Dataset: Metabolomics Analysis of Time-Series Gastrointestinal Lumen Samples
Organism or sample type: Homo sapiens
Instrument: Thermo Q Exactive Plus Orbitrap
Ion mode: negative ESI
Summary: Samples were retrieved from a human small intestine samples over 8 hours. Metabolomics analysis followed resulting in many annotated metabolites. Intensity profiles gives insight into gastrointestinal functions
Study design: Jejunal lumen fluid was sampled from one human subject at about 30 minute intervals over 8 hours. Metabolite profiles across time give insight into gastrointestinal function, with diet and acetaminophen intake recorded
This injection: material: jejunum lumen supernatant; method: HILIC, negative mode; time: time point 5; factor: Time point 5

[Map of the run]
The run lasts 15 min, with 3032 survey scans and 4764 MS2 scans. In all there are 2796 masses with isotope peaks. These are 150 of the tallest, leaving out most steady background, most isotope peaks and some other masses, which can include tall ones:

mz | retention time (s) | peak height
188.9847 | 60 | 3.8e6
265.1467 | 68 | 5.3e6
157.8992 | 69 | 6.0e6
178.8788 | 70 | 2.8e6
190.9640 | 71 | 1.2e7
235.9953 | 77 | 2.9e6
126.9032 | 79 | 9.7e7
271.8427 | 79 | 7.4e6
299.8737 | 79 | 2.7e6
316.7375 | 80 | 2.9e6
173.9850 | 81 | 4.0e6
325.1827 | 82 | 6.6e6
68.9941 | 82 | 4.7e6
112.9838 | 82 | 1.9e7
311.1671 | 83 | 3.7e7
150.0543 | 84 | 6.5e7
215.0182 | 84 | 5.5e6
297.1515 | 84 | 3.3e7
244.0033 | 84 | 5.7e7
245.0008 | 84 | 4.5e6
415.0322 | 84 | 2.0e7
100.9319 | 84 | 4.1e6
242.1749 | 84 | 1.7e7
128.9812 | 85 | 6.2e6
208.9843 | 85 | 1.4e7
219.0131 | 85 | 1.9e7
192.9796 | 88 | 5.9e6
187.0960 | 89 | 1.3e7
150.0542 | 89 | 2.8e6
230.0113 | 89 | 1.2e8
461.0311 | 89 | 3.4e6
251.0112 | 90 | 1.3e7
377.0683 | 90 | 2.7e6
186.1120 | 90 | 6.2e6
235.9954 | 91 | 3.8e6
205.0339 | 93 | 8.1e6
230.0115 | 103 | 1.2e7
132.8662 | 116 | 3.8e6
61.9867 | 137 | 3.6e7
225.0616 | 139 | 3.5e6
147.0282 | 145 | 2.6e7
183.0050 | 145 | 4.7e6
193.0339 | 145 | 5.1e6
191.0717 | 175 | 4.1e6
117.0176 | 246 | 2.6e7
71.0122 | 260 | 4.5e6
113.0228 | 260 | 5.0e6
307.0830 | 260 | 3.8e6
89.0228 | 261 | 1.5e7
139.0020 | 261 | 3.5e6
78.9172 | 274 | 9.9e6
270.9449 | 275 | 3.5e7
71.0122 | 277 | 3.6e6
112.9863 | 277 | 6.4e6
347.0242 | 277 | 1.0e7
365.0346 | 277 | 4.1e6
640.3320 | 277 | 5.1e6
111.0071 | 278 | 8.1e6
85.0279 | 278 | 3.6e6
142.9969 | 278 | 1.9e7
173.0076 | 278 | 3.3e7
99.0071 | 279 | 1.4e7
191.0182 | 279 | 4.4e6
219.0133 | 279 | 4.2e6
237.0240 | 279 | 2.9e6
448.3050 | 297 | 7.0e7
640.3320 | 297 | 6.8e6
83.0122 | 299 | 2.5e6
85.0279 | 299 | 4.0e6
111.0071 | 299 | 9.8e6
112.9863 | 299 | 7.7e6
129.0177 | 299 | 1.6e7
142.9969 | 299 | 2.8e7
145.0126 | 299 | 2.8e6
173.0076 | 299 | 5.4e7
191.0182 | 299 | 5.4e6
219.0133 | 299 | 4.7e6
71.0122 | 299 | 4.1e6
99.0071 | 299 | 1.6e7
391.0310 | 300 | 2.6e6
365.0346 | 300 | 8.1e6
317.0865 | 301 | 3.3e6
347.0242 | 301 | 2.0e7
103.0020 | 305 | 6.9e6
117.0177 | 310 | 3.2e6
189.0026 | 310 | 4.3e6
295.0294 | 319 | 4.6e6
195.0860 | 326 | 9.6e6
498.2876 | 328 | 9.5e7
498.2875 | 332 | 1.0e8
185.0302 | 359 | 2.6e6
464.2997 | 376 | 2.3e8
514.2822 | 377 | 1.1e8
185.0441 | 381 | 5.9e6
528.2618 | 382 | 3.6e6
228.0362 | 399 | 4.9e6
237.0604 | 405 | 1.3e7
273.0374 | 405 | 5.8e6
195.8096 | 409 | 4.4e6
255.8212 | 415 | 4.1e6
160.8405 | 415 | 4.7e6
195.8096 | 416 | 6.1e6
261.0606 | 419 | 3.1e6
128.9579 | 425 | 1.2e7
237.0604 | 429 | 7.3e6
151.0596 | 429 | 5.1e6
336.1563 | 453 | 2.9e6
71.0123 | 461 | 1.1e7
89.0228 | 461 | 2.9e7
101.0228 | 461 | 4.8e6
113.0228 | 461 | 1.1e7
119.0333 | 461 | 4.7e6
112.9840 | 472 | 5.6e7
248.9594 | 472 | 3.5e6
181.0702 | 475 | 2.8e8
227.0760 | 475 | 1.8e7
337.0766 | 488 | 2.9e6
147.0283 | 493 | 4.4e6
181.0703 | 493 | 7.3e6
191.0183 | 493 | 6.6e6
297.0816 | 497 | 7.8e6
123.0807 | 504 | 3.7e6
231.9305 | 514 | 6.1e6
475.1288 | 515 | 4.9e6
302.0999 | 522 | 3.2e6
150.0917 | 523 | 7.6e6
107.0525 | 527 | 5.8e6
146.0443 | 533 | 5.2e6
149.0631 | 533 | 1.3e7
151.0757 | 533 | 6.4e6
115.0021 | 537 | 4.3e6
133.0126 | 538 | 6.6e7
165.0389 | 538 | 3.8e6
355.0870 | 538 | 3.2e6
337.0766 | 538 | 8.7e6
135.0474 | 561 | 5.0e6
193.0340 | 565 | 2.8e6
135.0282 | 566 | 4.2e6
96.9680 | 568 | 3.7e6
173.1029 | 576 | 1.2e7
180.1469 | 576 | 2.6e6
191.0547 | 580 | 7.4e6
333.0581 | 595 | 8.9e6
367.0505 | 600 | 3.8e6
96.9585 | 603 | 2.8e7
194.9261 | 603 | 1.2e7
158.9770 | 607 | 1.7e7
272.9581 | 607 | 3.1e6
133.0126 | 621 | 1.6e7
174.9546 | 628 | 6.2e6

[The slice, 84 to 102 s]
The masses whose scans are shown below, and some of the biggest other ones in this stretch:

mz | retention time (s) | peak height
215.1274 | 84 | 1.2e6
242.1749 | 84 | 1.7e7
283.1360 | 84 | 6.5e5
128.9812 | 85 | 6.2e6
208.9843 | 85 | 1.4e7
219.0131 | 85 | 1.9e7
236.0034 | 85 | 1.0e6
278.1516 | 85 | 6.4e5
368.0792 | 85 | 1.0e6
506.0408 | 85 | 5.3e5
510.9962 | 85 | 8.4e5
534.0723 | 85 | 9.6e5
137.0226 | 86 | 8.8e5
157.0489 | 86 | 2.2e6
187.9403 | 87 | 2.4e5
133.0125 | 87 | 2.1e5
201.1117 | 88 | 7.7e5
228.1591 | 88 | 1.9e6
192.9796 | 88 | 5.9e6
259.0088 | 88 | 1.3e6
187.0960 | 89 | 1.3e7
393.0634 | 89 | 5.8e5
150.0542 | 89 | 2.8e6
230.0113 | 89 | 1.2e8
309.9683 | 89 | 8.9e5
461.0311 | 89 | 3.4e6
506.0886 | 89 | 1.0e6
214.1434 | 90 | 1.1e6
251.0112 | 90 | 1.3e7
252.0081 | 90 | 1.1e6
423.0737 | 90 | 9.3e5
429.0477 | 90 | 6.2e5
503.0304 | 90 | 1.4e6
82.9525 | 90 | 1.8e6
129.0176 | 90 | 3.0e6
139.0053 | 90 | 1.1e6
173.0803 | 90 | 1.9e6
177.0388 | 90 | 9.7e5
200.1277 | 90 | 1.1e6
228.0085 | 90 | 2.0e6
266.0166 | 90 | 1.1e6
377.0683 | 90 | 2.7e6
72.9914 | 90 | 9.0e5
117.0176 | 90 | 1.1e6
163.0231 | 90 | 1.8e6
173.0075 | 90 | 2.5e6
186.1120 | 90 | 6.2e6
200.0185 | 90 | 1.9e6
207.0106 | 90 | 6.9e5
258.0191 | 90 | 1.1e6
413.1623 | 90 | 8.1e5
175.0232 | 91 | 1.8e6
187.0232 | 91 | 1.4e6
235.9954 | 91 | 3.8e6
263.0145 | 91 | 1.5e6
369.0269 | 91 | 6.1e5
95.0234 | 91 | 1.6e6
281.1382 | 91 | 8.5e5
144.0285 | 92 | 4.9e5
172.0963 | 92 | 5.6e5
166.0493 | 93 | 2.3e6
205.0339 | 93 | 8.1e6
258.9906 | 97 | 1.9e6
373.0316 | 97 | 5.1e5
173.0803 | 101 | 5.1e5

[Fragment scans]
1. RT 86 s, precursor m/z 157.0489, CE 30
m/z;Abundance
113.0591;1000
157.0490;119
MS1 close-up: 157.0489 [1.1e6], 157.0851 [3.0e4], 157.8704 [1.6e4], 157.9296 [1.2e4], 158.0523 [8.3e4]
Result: Ion C7H9O4-, likely [M-H]- of C7H10O4; structure open. This scan alone may not settle the call.
Fragment ions: m/z 157.0490 C7H9O4- (precursor) | m/z 113.0591 C6H9O2- (CO2 lost)

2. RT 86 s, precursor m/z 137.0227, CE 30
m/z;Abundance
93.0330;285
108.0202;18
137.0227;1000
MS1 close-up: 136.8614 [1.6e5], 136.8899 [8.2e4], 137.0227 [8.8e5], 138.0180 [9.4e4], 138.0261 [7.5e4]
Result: Tentative composition C7H5O3-. This scan alone may not settle the call.
Fragment ions: m/z 137.0227 C7H5O3- (precursor) | m/z 93.0330 C6H5O- (CO2 lost)

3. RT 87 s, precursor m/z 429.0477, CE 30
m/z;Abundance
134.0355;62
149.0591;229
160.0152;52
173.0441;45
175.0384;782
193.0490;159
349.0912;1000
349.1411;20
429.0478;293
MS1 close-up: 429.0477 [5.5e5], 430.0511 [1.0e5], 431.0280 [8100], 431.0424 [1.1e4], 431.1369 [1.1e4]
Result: Ion C17H17O11S-, likely [M-H]- of C17H18O11S; structure open.
Ranked candidates for C17H18O11S [M-H]-: COc1cc(C=CC(=O)OC2CC3(O)CC(OC3=O)C2O)ccc1OS(=O)(=O)O (in silico) (0.13) | COc1cc(C=CC(=O)OC2C(O)CC3(O)CC2OC3=O)ccc1OS(=O)(=O)O (in silico) (0.04) | COc1cc(C=CC(=O)OC2CC(C(=O)O)=CC(O)C2OS(=O)(=O)O)ccc1O (in silico) (0.03) | other (0.80)
Fragment ions: m/z 429.0478 C17H17O11S- (precursor) | m/z 349.0912 C17H17O8- (SO3 lost) | m/z 193.0490 C10H9O4- | m/z 175.0384 C10H7O3- | m/z 173.0441 C7H9O5- | m/z 149.0591 C9H9O2-

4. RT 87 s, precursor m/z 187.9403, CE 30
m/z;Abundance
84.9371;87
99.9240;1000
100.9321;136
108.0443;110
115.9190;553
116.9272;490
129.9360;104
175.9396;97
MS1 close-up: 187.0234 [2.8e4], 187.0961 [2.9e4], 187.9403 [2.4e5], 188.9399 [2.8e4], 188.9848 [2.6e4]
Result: Reads as inorganic or metal-containing ion.

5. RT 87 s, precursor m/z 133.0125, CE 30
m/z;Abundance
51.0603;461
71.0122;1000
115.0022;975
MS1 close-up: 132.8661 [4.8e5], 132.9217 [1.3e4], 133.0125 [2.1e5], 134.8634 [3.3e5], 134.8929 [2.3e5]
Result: Tentative composition C4H5O5-. The spectrum may be mixed.
Fragment ions: m/z 115.0022 C4H3O4- (H2O lost) | m/z 71.0122 C3H3O2- (CH2O3 lost)

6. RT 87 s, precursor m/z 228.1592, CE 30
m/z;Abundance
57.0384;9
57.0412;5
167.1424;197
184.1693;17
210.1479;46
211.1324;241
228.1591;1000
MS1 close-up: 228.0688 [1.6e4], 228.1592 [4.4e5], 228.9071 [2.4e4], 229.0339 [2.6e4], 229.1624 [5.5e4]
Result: Ion C12H22NO3-, likely [M-H]- of C12H23NO3; structure open. Likely class: Fatty Acyls.
Ranked candidates for C12H23NO3 [M-H]-: 12-amino-12-oxododecanoic acid, NC(=O)CCCCCCCCCCC(=O)O (in silico) (0.12) | other (0.88)
Fragment ions: m/z 228.1591 C12H22NO3- (precursor) | m/z 211.1324 C12H19O3- (NH3 lost) | m/z 210.1479 C12H20NO2- (H2O lost) | m/z 184.1693 C11H22NO- (CO2 lost) | m/z 167.1424 C11H19O- (CH3NO2 lost)

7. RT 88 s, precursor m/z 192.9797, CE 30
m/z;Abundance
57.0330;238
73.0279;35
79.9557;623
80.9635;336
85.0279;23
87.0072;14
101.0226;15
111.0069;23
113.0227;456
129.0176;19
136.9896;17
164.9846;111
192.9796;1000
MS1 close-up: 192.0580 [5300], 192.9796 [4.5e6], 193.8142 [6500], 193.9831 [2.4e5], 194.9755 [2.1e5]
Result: Ion C5H5O6S-, likely [M-H]- of C5H6O6S; structure open.
Fragment ions: m/z 192.9796 C5H5O6S- (precursor) | m/z 164.9846 C4H5O5S- (CO lost) | m/z 113.0227 C5H5O3- (SO3 lost) | m/z 80.9635 HO3S- (C5H4O3 lost) | m/z 73.0279 C3H5O2- (C2O4S lost) | m/z 57.0330 C3H5O- (C2O5S lost)

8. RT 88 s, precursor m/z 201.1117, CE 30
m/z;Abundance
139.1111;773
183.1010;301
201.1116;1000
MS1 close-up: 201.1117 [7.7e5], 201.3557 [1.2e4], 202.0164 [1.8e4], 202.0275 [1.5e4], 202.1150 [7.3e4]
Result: Likely Sebacic acid, O=C(O)CCCCCCCCC(=O)O (C10H18O4, [M-H]-).
Ranked candidates for C10H18O4 [M-H]-: Sebacic acid, O=C(O)CCCCCCCCC(=O)O (0.82) | other (0.18)
Fragment ions: m/z 201.1116 C10H17O4- (precursor) | m/z 183.1010 C10H15O3- (H2O lost) | m/z 139.1111 C9H15O- (CH2O3 lost)

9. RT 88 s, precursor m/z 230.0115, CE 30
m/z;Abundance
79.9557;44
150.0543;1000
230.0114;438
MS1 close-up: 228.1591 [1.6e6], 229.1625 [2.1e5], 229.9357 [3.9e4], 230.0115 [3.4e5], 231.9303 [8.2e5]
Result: Best structure, with high confidence: Paracetamol sulfate, CC(=O)Nc1ccc(OS(=O)(=O)O)cc1 (C8H9NO5S, [M-H]-).
Ranked candidates for C8H9NO5S [M-H]-: Paracetamol sulfate, CC(=O)Nc1ccc(OS(=O)(=O)O)cc1 (0.96) | other (0.04)
Fragment ions: m/z 230.0114 C8H8NO5S- (precursor) | m/z 150.0543 C8H8NO2- (piece *Oc1ccc(NC(C)=O)cc1)

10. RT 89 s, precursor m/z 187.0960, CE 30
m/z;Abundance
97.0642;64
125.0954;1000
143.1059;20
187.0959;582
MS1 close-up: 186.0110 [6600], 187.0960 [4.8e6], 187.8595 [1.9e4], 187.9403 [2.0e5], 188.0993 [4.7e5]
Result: Putatively Azelaic acid (C9H16O4, [M-H]-): O=C(O)CCCCCCCC(=O)O.
Fragment ions: m/z 187.0959 C9H15O4- (precursor) | m/z 143.1059 C8H15O2- (CO2 lost) | m/z 125.0954 C8H13O- (CH2O3 lost) | m/z 97.0642 C6H9O- (C3H6O3 lost)

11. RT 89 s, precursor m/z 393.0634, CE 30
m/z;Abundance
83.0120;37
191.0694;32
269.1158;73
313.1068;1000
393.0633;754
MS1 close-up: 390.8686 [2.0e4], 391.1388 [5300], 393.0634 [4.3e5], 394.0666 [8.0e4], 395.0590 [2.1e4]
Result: Ion C18H17O8S-, likely [M-H]- of C18H18O8S; structure open. Likely class: Furanoid lignans.
Fragment ions: m/z 393.0633 C18H17O8S- (precursor) | m/z 313.1068 C18H17O5- (SO3 lost) | m/z 269.1158 C17H17O3- (CO5S lost)

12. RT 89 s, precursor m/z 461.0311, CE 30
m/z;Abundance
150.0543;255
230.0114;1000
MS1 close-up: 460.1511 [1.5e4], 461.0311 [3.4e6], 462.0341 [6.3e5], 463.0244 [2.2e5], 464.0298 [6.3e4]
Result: Appears at about the same time as scan 9, and the two masses fit one molecule, C8H9NO5S, as [M-H]- there and [2M-H]- here. The ion is then C16H17N2O10S2-.
Fragment ions: m/z 150.0543 C8H8NO2-

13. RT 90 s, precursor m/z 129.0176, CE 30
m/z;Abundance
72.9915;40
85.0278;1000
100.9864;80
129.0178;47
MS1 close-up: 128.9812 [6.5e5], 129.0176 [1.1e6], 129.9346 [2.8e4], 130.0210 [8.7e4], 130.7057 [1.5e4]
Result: The ion is C5H5O4-.
Fragment ions: m/z 129.0178 C5H5O4- (precursor) | m/z 100.9864 C3HO4- (C2H4 lost) | m/z 85.0278 C4H5O2- (CO2 lost) | m/z 72.9915 C2HO3- (C3H4O lost)

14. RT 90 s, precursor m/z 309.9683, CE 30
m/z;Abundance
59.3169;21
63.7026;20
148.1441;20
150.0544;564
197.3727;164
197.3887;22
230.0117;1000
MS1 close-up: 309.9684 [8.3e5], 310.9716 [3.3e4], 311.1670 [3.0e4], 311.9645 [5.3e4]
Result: Ion C8H8NO8S2-, likely [M-H]- of C8H9NO8S2; structure open.
Fragment ions: m/z 230.0117 C8H8NO5S- (SO3 lost) | m/z 150.0544 C8H8NO2- (O6S2 lost)

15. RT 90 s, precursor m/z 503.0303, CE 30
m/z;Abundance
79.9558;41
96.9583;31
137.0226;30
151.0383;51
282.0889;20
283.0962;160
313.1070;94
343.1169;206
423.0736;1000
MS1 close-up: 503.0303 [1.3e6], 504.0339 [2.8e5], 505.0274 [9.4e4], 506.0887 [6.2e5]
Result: Ion C19H19O12S2-, likely [M-H]- of C19H20O12S2; structure open.
Ranked candidates for C19H20O12S2 [M-H]-: COc1cc(C2OCC3C(c4ccc(OS(=O)(=O)O)c(O)c4)OCC23)ccc1OS(=O)(=O)O (in silico) (0.07) | COc1cc(C2OCC3C(c4ccc(O)c(OS(=O)(=O)O)c4)OCC23)ccc1OS(=O)(=O)O (in silico) (0.06) | COc1cc(C2OCC3C(c4ccc(OS(=O)(=O)O)c(OS(=O)(=O)O)c4)OCC23)ccc1O (in silico) (0.03) | other (0.84)
Fragment ions: m/z 423.0736 C19H19O9S- (SO3 lost) | m/z 313.1070 C18H17O5- (CH2O7S2 lost) | m/z 151.0383 C8H7O3-

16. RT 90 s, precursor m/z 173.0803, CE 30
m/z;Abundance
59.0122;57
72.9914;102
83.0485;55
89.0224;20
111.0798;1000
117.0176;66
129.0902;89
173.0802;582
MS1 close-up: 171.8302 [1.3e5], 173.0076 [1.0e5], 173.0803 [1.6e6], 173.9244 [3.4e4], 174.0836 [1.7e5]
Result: The ion is C8H13O4-.
Fragment ions: m/z 173.0802 C8H13O4- (precursor) | m/z 129.0902 C7H13O2- (CO2 lost) | m/z 117.0176 C4H5O4- (C4H8 lost) | m/z 111.0798 C7H11O- (CH2O3 lost) | m/z 83.0485 C5H7O- (C3H6O3 lost) | m/z 72.9914 C2HO3- (C6H12O lost) | m/z 59.0122 C2H3O2- (C6H10O2 lost)

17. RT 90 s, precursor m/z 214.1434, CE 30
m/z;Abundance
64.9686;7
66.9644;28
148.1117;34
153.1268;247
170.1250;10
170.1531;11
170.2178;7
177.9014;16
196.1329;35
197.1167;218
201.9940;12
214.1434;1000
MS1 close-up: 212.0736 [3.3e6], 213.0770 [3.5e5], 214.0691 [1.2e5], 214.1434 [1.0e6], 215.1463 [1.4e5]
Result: Ion C11H20NO3-, likely [M-H]- of C11H21NO3; structure open. Likely class: Fatty Acyls.
Ranked candidates for C11H21NO3 [M-H]-: 11-amino-11-oxoundecanoic acid, NC(=O)CCCCCCCCCC(=O)O (in silico) (0.15) | other (0.85)
Fragment ions: m/z 214.1434 C11H20NO3- (precursor) | m/z 197.1167 C11H17O3- (NH3 lost) | m/z 196.1329 C11H18NO2- (H2O lost) | m/z 170.1531 C10H20NO- (CO2 lost) | m/z 153.1268 C10H17O- (CH3NO2 lost) | m/z 148.1117 C10H14N-

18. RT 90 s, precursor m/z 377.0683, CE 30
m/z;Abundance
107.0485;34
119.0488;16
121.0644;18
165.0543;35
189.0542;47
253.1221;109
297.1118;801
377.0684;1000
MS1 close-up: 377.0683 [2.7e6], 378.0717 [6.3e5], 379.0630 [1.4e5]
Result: Ion C18H17O7S-, likely [M-H]- of C18H18O7S; structure open.
Ranked candidates for C18H18O7S [M-H]-: Enterolactone 3''-sulfate, O=C1OCC(Cc2cccc(OS(=O)(=O)O)c2)C1Cc1cccc(O)c1 (0.27) | Enterolactone 3'-sulfate, O=C1OCC(Cc2cccc(O)c2)C1Cc1cccc(OS(=O)(=O)O)c1 (0.27) | other (0.46)
Fragment ions: m/z 377.0684 C18H17O7S- (precursor) | m/z 297.1118 C18H17O4- (SO3 lost) | m/z 253.1221 C17H17O2- (CO5S lost) | m/z 189.0542 C11H9O3- (C7H8O4S lost) | m/z 165.0543 C9H9O3- | m/z 107.0485 C7H7O-

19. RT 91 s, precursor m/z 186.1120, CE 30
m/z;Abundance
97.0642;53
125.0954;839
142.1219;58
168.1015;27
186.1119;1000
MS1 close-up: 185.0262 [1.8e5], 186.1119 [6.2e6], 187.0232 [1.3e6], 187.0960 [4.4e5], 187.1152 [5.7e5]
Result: Tentatively 9-amino-9-oxononanoic acid, NC(=O)CCCCCCCC(=O)O (C9H17NO3, [M-H]-). Likely class: Fatty Acyls.
Ranked candidates for C9H17NO3 [M-H]-: 9-amino-9-oxononanoic acid, NC(=O)CCCCCCCC(=O)O (0.62) | 8-amino-2-methyl-8-oxooctanoic acid, CC(CCCCCC(N)=O)C(=O)O (0.04) | other (0.34)
Fragment ions: m/z 186.1119 C9H16NO3- (precursor) | m/z 142.1219 C8H16NO- (CO2 lost) | m/z 125.0954 C8H13O- (CH3NO2 lost) | m/z 97.0642 C6H9O- (C3H7NO2 lost)

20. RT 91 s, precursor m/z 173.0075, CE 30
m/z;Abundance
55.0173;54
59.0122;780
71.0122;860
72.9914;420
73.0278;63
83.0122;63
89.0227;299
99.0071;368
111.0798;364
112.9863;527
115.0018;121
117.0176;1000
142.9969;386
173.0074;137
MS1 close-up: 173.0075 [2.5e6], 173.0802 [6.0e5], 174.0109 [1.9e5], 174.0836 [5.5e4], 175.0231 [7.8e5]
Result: The ion is C6H5O6-.
Fragment ions: m/z 173.0074 C6H5O6- (precursor) | m/z 142.9969 C5H3O5- (CH2O lost) | m/z 117.0176 C4H5O4- (C2O2 lost) | m/z 115.0018 C4H3O4- (C2H2O2 lost) | m/z 112.9863 C4HO4- (C2H4O2 lost) | m/z 99.0071 C4H3O3- (C2H2O3 lost) | m/z 89.0227 C3H5O3- (C3O3 lost) | m/z 83.0122 C4H3O2- (C2H2O4 lost) | m/z 73.0278 C3H5O2- (C3O4 lost) | m/z 72.9914 C2HO3- (C4H4O3 lost) | m/z 71.0122 C3H3O2- (C3H2O4 lost) | m/z 59.0122 C2H3O2- (C4H2O4 lost) | m/z 55.0173 C3H3O- (C3H2O5 lost)

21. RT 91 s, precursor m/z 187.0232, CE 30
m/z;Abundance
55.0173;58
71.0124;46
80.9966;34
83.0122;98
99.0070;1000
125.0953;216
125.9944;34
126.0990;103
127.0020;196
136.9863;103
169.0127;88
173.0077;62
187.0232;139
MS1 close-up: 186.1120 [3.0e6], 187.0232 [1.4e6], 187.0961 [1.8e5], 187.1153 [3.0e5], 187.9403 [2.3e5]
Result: The ion is C7H7O6-.
Fragment ions: m/z 187.0232 C7H7O6- (precursor) | m/z 173.0077 C6H5O6- (CH2 lost) | m/z 169.0127 C7H5O5- (H2O lost) | m/z 127.0020 C5H3O4- (C2H4O2 lost) | m/z 99.0070 C4H3O3- (C3H4O3 lost) | m/z 83.0122 C4H3O2- (C3H4O4 lost) | m/z 71.0124 C3H3O2- (C4H4O4 lost) | m/z 55.0173 C3H3O- (C4H4O5 lost)

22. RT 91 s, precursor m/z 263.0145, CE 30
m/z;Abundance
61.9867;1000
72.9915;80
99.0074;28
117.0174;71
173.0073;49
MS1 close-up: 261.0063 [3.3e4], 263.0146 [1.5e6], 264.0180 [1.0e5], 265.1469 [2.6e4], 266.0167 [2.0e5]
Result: Tentative formulas, best first: C7H7N2O9- 0.63; C8H11N2O4S2- 0.21. Under C7H7N2O9-: peaks explained: 173.0073 C6H5O6-, 117.0174 C4H5O4-, 72.9915 C2HO3-.

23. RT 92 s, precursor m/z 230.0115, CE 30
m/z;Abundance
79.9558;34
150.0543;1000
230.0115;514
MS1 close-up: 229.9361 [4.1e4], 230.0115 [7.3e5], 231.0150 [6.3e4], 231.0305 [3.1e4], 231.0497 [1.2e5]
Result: Best structure, with high confidence: Paracetamol sulfate, CC(=O)Nc1ccc(OS(=O)(=O)O)cc1 (C8H9NO5S, [M-H]-).
Ranked candidates for C8H9NO5S [M-H]-: Paracetamol sulfate, CC(=O)Nc1ccc(OS(=O)(=O)O)cc1 (0.96) | other (0.04)
Fragment ions: m/z 230.0115 C8H8NO5S- (precursor) | m/z 150.0543 C8H8NO2- (piece *Oc1ccc(NC(C)=O)cc1)

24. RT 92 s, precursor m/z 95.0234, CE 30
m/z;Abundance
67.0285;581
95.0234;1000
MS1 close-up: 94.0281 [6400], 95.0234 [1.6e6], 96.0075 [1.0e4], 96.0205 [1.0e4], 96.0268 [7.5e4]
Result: Ion C4H3N2O-, likely [M-H]- of C4H4N2O; structure open. This scan alone may not settle the call.
Ranked candidates for C4H4N2O [M-H]-: 1H-imidazole-5-carbaldehyde, O=Cc1cnc[nH]1 (0.12) | 2-Hydroxypyrazine, O=c1cncc[nH]1 (0.06) | other (0.82)
Fragment ions: m/z 95.0234 C4H3N2O- (precursor) | m/z 67.0285 C3H3N2- (CO lost)

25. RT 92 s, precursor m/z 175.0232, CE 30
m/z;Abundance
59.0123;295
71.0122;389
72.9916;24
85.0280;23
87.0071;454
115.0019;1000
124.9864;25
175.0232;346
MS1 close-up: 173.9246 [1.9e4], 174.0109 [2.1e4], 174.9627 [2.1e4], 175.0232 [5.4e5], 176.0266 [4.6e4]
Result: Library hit: Ascorbic acid; C6H8O6; [M-H]-; O=C1OC(C(O)CO)C(O)=C1O. The spectrum does not separate it from OCC(O)c1oc(O)c(O)c1O. Compound class: Organoheterocyclic compounds / Dihydrofurans.
Fragment ions: m/z 175.0232 C6H7O6- (precursor) | m/z 115.0019 C4H3O4- (C2H4O2 lost) | m/z 87.0071 C3H3O3- (C3H4O3 lost) | m/z 85.0280 C4H5O2- (C2H2O4 lost) | m/z 72.9916 C2HO3- (C4H6O3 lost) | m/z 71.0122 C3H3O2- (C3H4O4 lost) | m/z 59.0123 C2H3O2- (C4H4O4 lost)

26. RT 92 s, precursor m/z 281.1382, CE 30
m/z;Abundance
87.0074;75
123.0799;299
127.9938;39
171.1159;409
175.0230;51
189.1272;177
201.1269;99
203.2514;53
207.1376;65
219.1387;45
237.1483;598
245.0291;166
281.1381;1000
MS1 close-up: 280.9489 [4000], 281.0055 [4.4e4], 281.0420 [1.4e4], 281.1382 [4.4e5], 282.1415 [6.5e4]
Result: Ion C15H21O5-, likely [M-H]- of C15H22O5; structure open. Likely class: Prenol lipids.
Ranked candidates for C15H22O5 [M-H]-: CC(C=CC1(O)C2(C)COC1(C)CC(O)C2)=CC(=O)O (0.39) | CC1(CO)CC2C(O)C3COC(=O)C3=CC(C)(O)C2C1 (0.06) | other (0.55)
Fragment ions: m/z 281.1381 C15H21O5- (precursor) | m/z 237.1483 C14H21O3- (CO2 lost) | m/z 219.1387 C14H19O2- (CH2O3 lost) | m/z 207.1376 C13H19O2- (C2H2O3 lost) | m/z 201.1269 C14H17O- (CH4O4 lost) | m/z 189.1272 C13H17O- (C2H4O4 lost) | m/z 171.1159 C13H15- (C2H6O5 lost) | m/z 123.0799 C8H11O- (C7H10O4 lost) | m/z 87.0074 C3H3O3- (C12H18O2 lost)

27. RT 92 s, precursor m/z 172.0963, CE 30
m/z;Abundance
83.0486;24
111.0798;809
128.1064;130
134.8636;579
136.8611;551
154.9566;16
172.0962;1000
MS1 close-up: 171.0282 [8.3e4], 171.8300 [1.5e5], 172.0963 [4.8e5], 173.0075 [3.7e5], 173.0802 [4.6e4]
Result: Tentative composition C8H14NO3-.

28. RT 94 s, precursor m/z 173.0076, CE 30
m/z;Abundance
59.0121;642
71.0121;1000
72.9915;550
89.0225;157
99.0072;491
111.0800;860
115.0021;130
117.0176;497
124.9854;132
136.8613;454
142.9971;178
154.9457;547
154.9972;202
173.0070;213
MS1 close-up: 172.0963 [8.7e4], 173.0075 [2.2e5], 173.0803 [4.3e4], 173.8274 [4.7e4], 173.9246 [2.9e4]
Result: The ion is C6H5O6-.
Fragment ions: m/z 173.0070 C6H5O6- (precursor) | m/z 142.9971 C5H3O5- (CH2O lost) | m/z 117.0176 C4H5O4- (C2O2 lost) | m/z 115.0021 C4H3O4- (C2H2O2 lost) | m/z 99.0072 C4H3O3- (C2H2O3 lost) | m/z 89.0225 C3H5O3- (C3O3 lost) | m/z 72.9915 C2HO3- (C4H4O3 lost) | m/z 71.0121 C3H3O2- (C3H2O4 lost) | m/z 59.0121 C2H3O2- (C4H2O4 lost)

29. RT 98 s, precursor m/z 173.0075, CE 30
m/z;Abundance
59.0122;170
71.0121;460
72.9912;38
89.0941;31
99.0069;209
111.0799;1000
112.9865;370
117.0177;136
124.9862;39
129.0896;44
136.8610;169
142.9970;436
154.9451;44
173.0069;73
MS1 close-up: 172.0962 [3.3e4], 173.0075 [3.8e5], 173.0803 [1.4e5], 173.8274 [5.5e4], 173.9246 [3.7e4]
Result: The ion is C6H5O6-.
Fragment ions: m/z 173.0069 C6H5O6- (precursor) | m/z 142.9970 C5H3O5- (CH2O lost) | m/z 117.0177 C4H5O4- (C2O2 lost) | m/z 112.9865 C4HO4- (C2H4O2 lost) | m/z 99.0069 C4H3O3- (C2H2O3 lost) | m/z 71.0121 C3H3O2- (C3H2O4 lost) | m/z 59.0122 C2H3O2- (C4H2O4 lost)

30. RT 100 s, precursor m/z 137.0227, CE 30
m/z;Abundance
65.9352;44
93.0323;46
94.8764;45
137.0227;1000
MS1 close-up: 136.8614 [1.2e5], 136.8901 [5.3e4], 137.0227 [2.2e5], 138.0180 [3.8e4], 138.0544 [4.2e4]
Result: Tentative composition C7H5O3-. This scan alone may not settle the call.

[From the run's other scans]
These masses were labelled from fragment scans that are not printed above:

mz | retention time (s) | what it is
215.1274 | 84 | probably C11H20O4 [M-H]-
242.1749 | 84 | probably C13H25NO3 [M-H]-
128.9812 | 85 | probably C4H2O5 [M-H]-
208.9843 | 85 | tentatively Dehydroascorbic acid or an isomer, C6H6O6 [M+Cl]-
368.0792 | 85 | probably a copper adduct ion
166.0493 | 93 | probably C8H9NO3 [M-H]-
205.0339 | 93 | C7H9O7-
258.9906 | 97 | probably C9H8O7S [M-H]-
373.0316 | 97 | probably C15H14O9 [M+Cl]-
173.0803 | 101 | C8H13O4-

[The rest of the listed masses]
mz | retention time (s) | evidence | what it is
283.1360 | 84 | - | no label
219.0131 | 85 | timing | probably [M+HCOO]- of the molecule that gives 208.9843 (tentatively Dehydroascorbic acid or an isomer)
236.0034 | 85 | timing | probably [M+NO3]- of the molecule that gives 208.9843 (tentatively Dehydroascorbic acid or an isomer)
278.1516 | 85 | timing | probably [M+Cl]- of the molecule that gives 242.1749 (C13H25NO3)
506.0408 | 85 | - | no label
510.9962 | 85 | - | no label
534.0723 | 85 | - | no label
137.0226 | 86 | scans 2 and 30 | tentatively C7H5O3-
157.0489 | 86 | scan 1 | probably C7H10O4 [M-H]-
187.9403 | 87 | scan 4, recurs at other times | probably an inorganic or metal-containing ion (perhaps background, or a peak's tail)
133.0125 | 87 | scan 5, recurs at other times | tentatively C4H5O5- (the spectrum may be mixed) (perhaps background, or a peak's tail)
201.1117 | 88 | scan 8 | likely Sebacic acid, C10H18O4 [M-H]-
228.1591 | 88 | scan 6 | probably C12H23NO3 [M-H]-
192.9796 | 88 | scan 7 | probably C5H6O6S [M-H]-
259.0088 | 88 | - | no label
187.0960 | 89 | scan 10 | putatively Azelaic acid, C9H16O4 [M-H]-
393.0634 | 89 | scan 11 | probably C18H18O8S [M-H]-
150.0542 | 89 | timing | probably an in-source fragment of the molecule that gives 230.0113 (Paracetamol sulfate)
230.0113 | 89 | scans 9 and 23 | Paracetamol sulfate, C8H9NO5S [M-H]-
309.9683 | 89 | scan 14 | probably C8H9NO8S2 [M-H]-
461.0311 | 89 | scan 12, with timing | probably [2M-H]- of the molecule that gives 230.0113 (Paracetamol sulfate)
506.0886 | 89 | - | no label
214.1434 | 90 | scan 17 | probably C11H21NO3 [M-H]-
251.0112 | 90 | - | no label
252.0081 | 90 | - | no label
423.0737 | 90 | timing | probably [M+HCOO]- of the molecule that gives 377.0683 (C18H18O7S)
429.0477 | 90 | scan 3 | probably C17H18O11S [M-H]-
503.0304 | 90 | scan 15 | probably C19H20O12S2 [M-H]-
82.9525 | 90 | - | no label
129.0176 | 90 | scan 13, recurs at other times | C5H5O4- (perhaps background, or a peak's tail)
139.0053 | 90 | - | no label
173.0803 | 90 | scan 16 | C8H13O4-
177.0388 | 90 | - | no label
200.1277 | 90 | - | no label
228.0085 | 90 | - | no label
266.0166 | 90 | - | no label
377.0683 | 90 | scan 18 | probably C18H18O7S [M-H]-
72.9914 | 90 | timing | probably an in-source fragment of the molecule that gives 173.0803 (C8H13O4-)
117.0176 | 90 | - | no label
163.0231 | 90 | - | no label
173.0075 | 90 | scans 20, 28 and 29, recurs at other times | C6H5O6- (perhaps background, or a peak's tail)
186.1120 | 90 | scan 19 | tentatively 9-amino-9-oxononanoic acid, C9H17NO3 [M-H]-
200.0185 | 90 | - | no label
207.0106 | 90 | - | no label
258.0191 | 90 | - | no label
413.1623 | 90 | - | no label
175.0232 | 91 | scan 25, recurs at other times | putatively Ascorbic acid or an isomer, C6H8O6 [M-H]- (perhaps background, or a peak's tail)
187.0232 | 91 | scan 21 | C7H7O6-
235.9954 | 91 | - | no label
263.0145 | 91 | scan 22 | no label
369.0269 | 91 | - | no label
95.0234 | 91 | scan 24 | probably C4H4N2O [M-H]-
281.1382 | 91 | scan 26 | probably C15H22O5 [M-H]-
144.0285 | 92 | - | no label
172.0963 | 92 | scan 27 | tentatively C8H14NO3-

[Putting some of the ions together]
- At 84 s, 2 masses probably come from one molecule, C13H25NO3: 242.1749 [M-H]- and 278.1516 [M+Cl]-.
- At 85 s, 3 masses probably come from one molecule, tentatively Dehydroascorbic acid or an isomer (C6H6O6): 208.9843 [M+Cl]-, 219.0131 [M+HCOO]- and 236.0034 [M+NO3]-.
- At 89 s, 3 masses probably come from one molecule, Paracetamol sulfate (C8H9NO5S): 230.0113 [M-H]-, 461.0311 [2M-H]- and 150.0542 fragment.
- At 90 s, 2 masses probably come from one molecule, C18H18O7S: 377.0683 [M-H]- and 423.0737 [M+HCOO]-.